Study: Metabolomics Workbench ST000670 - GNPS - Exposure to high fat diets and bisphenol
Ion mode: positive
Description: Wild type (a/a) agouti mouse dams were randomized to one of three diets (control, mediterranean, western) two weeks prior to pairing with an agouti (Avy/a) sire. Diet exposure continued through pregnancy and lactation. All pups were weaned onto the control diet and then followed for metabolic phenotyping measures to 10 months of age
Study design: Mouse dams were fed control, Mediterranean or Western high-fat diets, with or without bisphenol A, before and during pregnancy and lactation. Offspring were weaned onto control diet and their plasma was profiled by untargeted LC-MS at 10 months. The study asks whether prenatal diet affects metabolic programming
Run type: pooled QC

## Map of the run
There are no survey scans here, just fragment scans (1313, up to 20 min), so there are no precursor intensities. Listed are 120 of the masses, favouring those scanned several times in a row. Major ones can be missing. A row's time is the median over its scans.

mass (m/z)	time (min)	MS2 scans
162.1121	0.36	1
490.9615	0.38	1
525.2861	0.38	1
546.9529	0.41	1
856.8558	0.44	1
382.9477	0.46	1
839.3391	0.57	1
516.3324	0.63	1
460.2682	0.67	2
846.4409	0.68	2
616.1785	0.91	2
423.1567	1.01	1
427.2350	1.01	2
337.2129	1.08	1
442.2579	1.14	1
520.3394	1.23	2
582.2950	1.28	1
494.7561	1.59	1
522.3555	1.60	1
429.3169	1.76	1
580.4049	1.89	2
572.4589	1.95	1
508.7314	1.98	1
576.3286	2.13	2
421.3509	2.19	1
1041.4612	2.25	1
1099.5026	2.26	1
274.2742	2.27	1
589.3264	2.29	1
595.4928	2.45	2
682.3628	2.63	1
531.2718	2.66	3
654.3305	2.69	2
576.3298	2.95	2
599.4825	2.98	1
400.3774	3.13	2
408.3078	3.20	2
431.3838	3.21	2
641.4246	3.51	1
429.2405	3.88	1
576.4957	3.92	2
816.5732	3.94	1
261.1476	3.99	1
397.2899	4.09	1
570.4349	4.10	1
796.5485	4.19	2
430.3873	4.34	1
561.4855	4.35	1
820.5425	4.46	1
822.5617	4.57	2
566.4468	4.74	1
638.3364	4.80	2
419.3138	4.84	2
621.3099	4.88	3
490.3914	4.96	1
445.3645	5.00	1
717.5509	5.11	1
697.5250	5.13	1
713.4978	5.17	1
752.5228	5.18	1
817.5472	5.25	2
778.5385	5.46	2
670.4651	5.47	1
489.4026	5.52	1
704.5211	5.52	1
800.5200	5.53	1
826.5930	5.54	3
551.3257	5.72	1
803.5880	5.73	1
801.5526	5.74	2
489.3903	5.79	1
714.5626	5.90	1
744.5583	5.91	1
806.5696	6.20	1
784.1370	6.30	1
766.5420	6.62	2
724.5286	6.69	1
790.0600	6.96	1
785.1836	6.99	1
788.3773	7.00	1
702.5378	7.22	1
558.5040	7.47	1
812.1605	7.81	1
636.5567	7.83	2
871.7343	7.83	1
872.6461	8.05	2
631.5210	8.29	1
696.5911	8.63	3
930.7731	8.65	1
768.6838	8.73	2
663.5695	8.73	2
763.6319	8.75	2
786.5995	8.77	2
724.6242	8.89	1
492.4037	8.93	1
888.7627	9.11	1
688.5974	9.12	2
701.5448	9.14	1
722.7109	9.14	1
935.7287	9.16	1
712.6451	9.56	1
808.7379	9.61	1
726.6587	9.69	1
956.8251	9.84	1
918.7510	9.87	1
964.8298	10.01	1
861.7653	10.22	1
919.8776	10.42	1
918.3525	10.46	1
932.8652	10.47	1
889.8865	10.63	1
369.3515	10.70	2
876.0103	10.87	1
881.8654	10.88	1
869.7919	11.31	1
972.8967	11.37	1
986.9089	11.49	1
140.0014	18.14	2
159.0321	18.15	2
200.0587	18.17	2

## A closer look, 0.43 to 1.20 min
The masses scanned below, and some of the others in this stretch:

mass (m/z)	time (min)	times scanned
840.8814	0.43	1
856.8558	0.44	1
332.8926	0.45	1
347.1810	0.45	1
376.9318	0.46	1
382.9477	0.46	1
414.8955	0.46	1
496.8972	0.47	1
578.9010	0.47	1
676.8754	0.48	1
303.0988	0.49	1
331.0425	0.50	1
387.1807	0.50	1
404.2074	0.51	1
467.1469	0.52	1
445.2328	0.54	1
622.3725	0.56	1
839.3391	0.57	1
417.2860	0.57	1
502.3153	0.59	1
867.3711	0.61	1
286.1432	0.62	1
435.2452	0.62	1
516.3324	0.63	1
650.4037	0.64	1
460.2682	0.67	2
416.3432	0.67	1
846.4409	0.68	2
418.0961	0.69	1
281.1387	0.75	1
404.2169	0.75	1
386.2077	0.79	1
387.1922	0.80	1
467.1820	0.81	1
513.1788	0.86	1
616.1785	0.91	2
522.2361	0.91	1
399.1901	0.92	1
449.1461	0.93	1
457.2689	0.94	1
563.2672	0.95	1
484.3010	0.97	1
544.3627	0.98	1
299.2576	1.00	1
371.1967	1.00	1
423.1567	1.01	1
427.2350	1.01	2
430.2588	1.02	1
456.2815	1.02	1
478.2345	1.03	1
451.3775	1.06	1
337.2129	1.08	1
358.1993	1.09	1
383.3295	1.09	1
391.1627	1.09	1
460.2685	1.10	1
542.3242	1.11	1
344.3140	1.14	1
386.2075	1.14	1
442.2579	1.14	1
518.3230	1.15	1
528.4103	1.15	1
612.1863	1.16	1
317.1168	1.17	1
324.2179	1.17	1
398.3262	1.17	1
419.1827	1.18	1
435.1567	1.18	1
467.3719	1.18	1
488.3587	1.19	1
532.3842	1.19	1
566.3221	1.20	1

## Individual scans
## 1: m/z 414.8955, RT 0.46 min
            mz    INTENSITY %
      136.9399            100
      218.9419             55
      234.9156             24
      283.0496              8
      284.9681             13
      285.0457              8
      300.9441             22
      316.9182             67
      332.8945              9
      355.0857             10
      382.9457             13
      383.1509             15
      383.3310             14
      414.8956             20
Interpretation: Likely inorganic or metal-containing ion.

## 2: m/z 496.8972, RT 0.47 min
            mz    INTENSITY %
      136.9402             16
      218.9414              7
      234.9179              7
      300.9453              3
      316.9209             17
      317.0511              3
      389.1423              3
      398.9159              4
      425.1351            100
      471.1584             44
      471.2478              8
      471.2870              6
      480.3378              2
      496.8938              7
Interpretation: Likely inorganic or metal-containing ion.

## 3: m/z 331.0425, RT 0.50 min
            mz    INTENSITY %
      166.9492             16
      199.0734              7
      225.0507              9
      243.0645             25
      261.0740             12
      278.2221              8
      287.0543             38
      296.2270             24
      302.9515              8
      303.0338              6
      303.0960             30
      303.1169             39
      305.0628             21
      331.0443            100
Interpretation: Mass differences fit CO2 to 287.0543.

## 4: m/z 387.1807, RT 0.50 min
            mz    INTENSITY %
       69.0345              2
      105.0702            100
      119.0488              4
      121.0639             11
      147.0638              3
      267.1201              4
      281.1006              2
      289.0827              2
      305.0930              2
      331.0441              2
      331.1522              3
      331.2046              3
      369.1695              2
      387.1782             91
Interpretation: Likely formula C22H26O6 ([M+H]+, ion C22H27O6+).
Possible structures for C22H26O6 [M+H]+ (probability):
- 51% Cc1ccc(C2OC3COC(c4ccc(C)cc4)OC3C(C(O)CO)O2)cc1
- 5% Cc1ccc(C2OCC(C3OC(c4ccc(C)cc4)OC3C(O)CO)O2)cc1
- 4% Cc1ccc(C2OCC(C(O)C(O)C3COC(c4ccc(C)cc4)O3)O2)cc1
- 40% not listed
Peaks:
- 387.1782: C22H27O6+ (precursor)
- 121.0639: C8H9O+
- 119.0488: C8H7O+
- 105.0702: C8H9+

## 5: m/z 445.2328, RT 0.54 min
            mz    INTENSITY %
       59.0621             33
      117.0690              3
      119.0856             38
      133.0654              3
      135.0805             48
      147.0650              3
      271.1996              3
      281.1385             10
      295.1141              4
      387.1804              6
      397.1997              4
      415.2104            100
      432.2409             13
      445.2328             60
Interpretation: Composition C24H33N2O6+; not identified further. Another ion of the same compound would help confirm this.

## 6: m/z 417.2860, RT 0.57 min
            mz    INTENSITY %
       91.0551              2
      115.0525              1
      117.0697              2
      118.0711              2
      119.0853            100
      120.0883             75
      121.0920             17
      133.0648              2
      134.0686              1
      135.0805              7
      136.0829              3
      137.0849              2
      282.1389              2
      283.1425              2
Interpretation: Fragments with one fitting formula: 119.0853 C9H11+. Tentative formulas, best first: C23H37N4O3+ 0.17.

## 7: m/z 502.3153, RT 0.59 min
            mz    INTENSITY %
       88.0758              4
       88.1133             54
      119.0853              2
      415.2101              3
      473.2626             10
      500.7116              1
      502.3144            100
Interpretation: Fragments with one fitting formula: 88.1133 C5H14N+, 88.0758 C4H10NO+. Tentative formulas, best first: C29H44NO6+ 0.37.

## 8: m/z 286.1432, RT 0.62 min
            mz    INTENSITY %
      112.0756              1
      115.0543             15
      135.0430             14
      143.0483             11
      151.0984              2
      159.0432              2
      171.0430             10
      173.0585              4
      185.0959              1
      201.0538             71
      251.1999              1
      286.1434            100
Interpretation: [M+H]+ of Piperine (C17H19NO3); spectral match. O=C(C=CC=Cc1ccc2c(c1)OCO2)N1CCCCC1.
Peaks:
- 286.1434: C17H20NO3+ (precursor)
- 201.0538: C12H9O3+ (*C(=O)C=CC=Cc1ccc2c(c1)OCO2)
- 159.0432: C10H7O2+
- 143.0483: C10H7O+
- 115.0543: C9H7+

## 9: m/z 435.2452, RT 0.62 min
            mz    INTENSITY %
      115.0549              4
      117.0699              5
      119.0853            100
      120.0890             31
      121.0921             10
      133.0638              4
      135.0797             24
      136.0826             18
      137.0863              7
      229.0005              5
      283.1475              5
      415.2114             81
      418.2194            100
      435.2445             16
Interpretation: Mass differences fit NH3 to 418.2194. Fragments with one fitting formula: 119.0853 C9H11+, 117.0699 C9H9+.

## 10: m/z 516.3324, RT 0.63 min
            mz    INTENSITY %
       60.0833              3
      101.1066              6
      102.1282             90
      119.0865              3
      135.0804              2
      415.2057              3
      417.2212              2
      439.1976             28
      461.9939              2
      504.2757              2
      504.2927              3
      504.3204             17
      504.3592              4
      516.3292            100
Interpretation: Fragments with one fitting formula: 102.1282 C6H16N+, 101.1066 C5H13N2+.

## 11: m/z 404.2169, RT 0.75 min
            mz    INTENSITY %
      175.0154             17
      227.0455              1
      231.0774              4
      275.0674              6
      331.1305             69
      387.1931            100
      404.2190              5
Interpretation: Mass differences fit NH3 to 387.1931. Tentative formulas, best first: C24H31NNaO3+ 0.09.

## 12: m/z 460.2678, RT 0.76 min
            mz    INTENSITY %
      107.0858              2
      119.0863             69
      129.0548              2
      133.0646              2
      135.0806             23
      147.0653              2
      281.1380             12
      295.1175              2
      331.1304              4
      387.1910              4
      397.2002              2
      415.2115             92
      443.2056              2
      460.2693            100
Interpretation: Ion formula probably C26H38NO6+.
Peaks:
- 460.2693: C26H38NO6+ (precursor)
- 415.2115: C24H31O6+
- 281.1380: C15H21O5+
- 135.0806: C9H11O+
- 119.0863: C9H11+

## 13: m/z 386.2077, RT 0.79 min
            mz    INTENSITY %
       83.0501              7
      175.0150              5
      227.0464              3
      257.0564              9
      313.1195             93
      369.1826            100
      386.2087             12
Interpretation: Ion formula probably C19H33NO5P+.
Peaks:
- 386.2087: C19H33NO5P+ (precursor)
- 369.1826: C19H30O5P+
- 313.1195: C15H22O5P+
- 257.0564: C11H14O5P+
- 175.0150: C6H8O4P+
- 83.0501: C5H7O+

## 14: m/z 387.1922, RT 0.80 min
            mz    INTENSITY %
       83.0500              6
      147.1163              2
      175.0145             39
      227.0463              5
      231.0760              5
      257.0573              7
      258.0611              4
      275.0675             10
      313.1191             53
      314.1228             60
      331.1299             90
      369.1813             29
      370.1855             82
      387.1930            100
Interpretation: Mass differences fit H2O to 369.1813, C4H8 to 331.1299. Fragments with one fitting formula: 83.0500 C5H7O+.

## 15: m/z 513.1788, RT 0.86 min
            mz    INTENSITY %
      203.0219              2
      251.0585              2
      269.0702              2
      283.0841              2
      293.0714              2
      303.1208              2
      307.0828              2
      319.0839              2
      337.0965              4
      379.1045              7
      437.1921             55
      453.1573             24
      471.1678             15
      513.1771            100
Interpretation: Mass differences fit C2H2O to 471.1678, C2H4O2 to 453.1573.

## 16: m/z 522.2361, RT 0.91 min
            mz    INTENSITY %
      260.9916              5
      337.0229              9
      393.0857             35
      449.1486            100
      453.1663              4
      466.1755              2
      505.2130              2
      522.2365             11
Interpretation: Tentative formulas, best first: C23H40NO10S+ 0.54. Under C23H40NO10S+: fragments: 449.1486 C19H29O10S+, 393.0857 C15H21O10S+, 337.0229 C11H13O10S+, 260.9916 C5H9O10S+.

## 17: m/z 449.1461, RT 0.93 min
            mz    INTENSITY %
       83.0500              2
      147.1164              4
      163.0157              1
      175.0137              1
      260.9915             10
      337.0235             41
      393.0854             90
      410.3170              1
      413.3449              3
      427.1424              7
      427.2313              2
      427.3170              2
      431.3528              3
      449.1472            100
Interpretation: Mass differences fit C4H8 to 393.0854. Tentative formulas, best first: C21H26N2O7P+ 0.13.

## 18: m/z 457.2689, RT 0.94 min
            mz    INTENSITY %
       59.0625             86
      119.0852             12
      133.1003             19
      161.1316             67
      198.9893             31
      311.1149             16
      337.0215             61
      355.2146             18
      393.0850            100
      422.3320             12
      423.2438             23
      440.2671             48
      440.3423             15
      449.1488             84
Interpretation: Fragments with one fitting formula: 119.0852 C9H11+.

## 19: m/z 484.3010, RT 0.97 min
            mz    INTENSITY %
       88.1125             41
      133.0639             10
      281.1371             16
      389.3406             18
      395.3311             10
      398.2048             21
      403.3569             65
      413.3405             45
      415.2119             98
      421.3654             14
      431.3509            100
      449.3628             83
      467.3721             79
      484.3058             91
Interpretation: Fragments with one fitting formula: 88.1125 C5H14N+.

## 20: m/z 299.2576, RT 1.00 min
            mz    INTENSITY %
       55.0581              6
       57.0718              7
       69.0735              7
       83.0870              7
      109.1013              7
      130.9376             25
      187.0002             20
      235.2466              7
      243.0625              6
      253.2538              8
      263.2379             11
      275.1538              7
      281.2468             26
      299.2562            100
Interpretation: Composition C18H35O3+; not identified further. This scan alone may not settle the call.

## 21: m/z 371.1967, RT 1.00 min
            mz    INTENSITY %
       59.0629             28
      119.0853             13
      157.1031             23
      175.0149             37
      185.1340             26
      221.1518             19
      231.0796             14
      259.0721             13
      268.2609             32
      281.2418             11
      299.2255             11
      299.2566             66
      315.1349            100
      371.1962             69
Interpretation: Mass differences fit C4H8 to 315.1349. Fragments with one fitting formula: 119.0853 C9H11+.

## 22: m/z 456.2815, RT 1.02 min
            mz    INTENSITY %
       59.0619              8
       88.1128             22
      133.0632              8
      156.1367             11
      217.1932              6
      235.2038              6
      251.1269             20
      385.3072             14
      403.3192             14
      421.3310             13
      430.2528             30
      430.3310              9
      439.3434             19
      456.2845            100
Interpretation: Fragments with one fitting formula: 88.1128 C5H14N+.

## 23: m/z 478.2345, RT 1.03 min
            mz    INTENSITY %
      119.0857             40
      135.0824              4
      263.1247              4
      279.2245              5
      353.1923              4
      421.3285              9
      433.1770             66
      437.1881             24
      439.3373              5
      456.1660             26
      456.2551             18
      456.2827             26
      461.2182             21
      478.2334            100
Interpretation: Mass differences fit C2H7N to 433.1770. Fragments with one fitting formula: 119.0857 C9H11+.

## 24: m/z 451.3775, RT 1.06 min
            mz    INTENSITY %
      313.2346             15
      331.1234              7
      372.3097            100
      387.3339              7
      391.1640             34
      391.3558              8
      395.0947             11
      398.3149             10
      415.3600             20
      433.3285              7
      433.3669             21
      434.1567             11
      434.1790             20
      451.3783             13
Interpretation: Ion formula probably C28H51O4+.

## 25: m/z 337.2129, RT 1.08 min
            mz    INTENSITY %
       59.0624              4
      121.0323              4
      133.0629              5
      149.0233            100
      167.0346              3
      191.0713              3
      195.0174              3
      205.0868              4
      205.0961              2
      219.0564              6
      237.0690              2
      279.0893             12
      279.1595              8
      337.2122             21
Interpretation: Tentative formulas, best first: C18H29N2O4+ 0.16.

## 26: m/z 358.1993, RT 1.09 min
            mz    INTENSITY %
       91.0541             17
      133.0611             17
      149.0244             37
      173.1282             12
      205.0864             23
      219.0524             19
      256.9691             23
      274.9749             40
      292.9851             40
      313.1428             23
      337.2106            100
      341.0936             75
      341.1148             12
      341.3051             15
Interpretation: Mass differences fit C2H7N to 313.1428. Fragments with one fitting formula: 91.0541 C7H7+. Commonly read as 91.0541 (benzyl or tropylium), though other structures fit.

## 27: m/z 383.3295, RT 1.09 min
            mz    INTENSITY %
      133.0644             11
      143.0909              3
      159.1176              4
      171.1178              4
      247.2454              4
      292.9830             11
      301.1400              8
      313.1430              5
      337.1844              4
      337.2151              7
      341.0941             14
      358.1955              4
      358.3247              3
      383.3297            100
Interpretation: Fragments with one fitting formula: 171.1178 C13H15+, 159.1176 C12H15+.

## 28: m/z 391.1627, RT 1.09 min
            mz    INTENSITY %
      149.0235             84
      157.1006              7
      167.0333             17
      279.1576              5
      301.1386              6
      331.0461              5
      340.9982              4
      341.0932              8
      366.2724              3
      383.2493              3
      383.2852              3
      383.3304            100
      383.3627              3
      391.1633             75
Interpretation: Ion formula probably C21H24N2NaO4+.
Peaks:
- 391.1633: C21H24N2NaO4+ (precursor)
- 167.0333: C8H7O4+
- 157.1006: C12H13+
- 149.0235: C8H5O3+

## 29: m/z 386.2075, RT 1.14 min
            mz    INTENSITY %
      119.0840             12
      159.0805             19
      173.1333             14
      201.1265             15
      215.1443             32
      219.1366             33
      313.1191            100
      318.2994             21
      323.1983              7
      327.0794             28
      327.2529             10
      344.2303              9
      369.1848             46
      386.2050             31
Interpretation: Tentatively Carmoterol, COc1ccc(CC(C)NCC(O)c2ccc(O)c3[nH]c(=O)ccc23)cc1 (C21H24N2O4, [M+NH4]+). Another ion of the same compound would help confirm this.
Peaks:
- 386.2050: C21H28N3O4+ (precursor)
- 313.1191: C17H17N2O4+
- 219.1366: C12H17N3O+•
- 215.1443: C15H19O+
- 173.1333: C13H17+
- 159.0805: C11H11O+

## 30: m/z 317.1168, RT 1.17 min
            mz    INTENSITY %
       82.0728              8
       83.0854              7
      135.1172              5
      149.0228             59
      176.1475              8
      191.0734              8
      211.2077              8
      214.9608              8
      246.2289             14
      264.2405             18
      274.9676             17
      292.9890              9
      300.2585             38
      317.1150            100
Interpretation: Fragments with one fitting formula: 135.1172 C10H15+, 83.0854 C6H11+.

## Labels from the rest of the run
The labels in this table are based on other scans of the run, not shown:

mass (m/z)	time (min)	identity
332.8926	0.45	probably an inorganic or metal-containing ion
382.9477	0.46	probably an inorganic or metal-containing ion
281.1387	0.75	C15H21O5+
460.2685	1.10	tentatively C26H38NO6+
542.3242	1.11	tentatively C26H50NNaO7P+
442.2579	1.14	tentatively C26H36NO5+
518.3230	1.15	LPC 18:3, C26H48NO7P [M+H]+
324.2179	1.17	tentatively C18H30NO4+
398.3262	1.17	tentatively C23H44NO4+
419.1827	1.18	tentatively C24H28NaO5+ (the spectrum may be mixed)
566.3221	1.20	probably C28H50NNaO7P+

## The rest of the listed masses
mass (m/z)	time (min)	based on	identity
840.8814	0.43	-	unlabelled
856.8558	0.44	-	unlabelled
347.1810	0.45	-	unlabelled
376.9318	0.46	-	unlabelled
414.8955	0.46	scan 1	probably an inorganic or metal-containing ion
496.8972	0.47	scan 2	probably an inorganic or metal-containing ion
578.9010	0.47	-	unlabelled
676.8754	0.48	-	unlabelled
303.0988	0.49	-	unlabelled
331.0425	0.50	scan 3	unlabelled
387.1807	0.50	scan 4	probably C22H26O6 [M+H]+
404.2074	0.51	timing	probably [M+NH4]+ of the molecule that gives 387.1807 (C22H26O6)
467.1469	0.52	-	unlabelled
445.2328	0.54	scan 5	probably C24H33N2O6+
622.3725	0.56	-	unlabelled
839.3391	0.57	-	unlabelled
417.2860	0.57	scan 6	unlabelled
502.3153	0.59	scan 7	unlabelled
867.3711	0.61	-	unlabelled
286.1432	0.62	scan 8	putatively Piperine, C17H19NO3 [M+H]+
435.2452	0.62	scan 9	unlabelled
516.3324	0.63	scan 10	unlabelled
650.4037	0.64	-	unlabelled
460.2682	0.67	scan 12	tentatively C26H38NO6+
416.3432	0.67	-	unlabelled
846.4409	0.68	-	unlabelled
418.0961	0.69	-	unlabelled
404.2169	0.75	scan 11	unlabelled
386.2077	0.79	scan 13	tentatively C19H33NO5P+
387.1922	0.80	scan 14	unlabelled
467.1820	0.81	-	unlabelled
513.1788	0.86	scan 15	unlabelled
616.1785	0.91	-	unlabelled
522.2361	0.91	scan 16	unlabelled
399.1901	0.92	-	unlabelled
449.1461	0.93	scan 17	unlabelled
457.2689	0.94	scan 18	unlabelled
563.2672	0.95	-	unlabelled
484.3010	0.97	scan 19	unlabelled
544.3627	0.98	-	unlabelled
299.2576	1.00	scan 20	probably C18H35O3+
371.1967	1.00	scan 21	unlabelled
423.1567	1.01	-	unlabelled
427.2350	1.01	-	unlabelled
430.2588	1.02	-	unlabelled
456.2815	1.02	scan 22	unlabelled
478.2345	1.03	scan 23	unlabelled
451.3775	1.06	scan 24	tentatively C28H51O4+
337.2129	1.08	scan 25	unlabelled
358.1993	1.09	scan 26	unlabelled
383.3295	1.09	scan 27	unlabelled
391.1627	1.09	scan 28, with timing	probably [M+Na]+ of the molecule that gives 386.2075 (tentatively Carmoterol)
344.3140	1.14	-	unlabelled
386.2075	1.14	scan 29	tentatively Carmoterol, C21H24N2O4 [M+NH4]+
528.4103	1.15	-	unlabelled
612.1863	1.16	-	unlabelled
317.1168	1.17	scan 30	unlabelled
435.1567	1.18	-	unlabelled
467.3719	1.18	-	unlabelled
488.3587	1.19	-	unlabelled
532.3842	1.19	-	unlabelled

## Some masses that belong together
- At 0.50 min, 2 masses probably come from one molecule, C22H26O6: 387.1807 [M+H]+ and 404.2074 [M+NH4]+.
- At 1.14 min, 2 masses probably come from one molecule, tentatively Carmoterol (C21H24N2O4): 386.2075 [M+NH4]+ and 391.1627 [M+Na]+.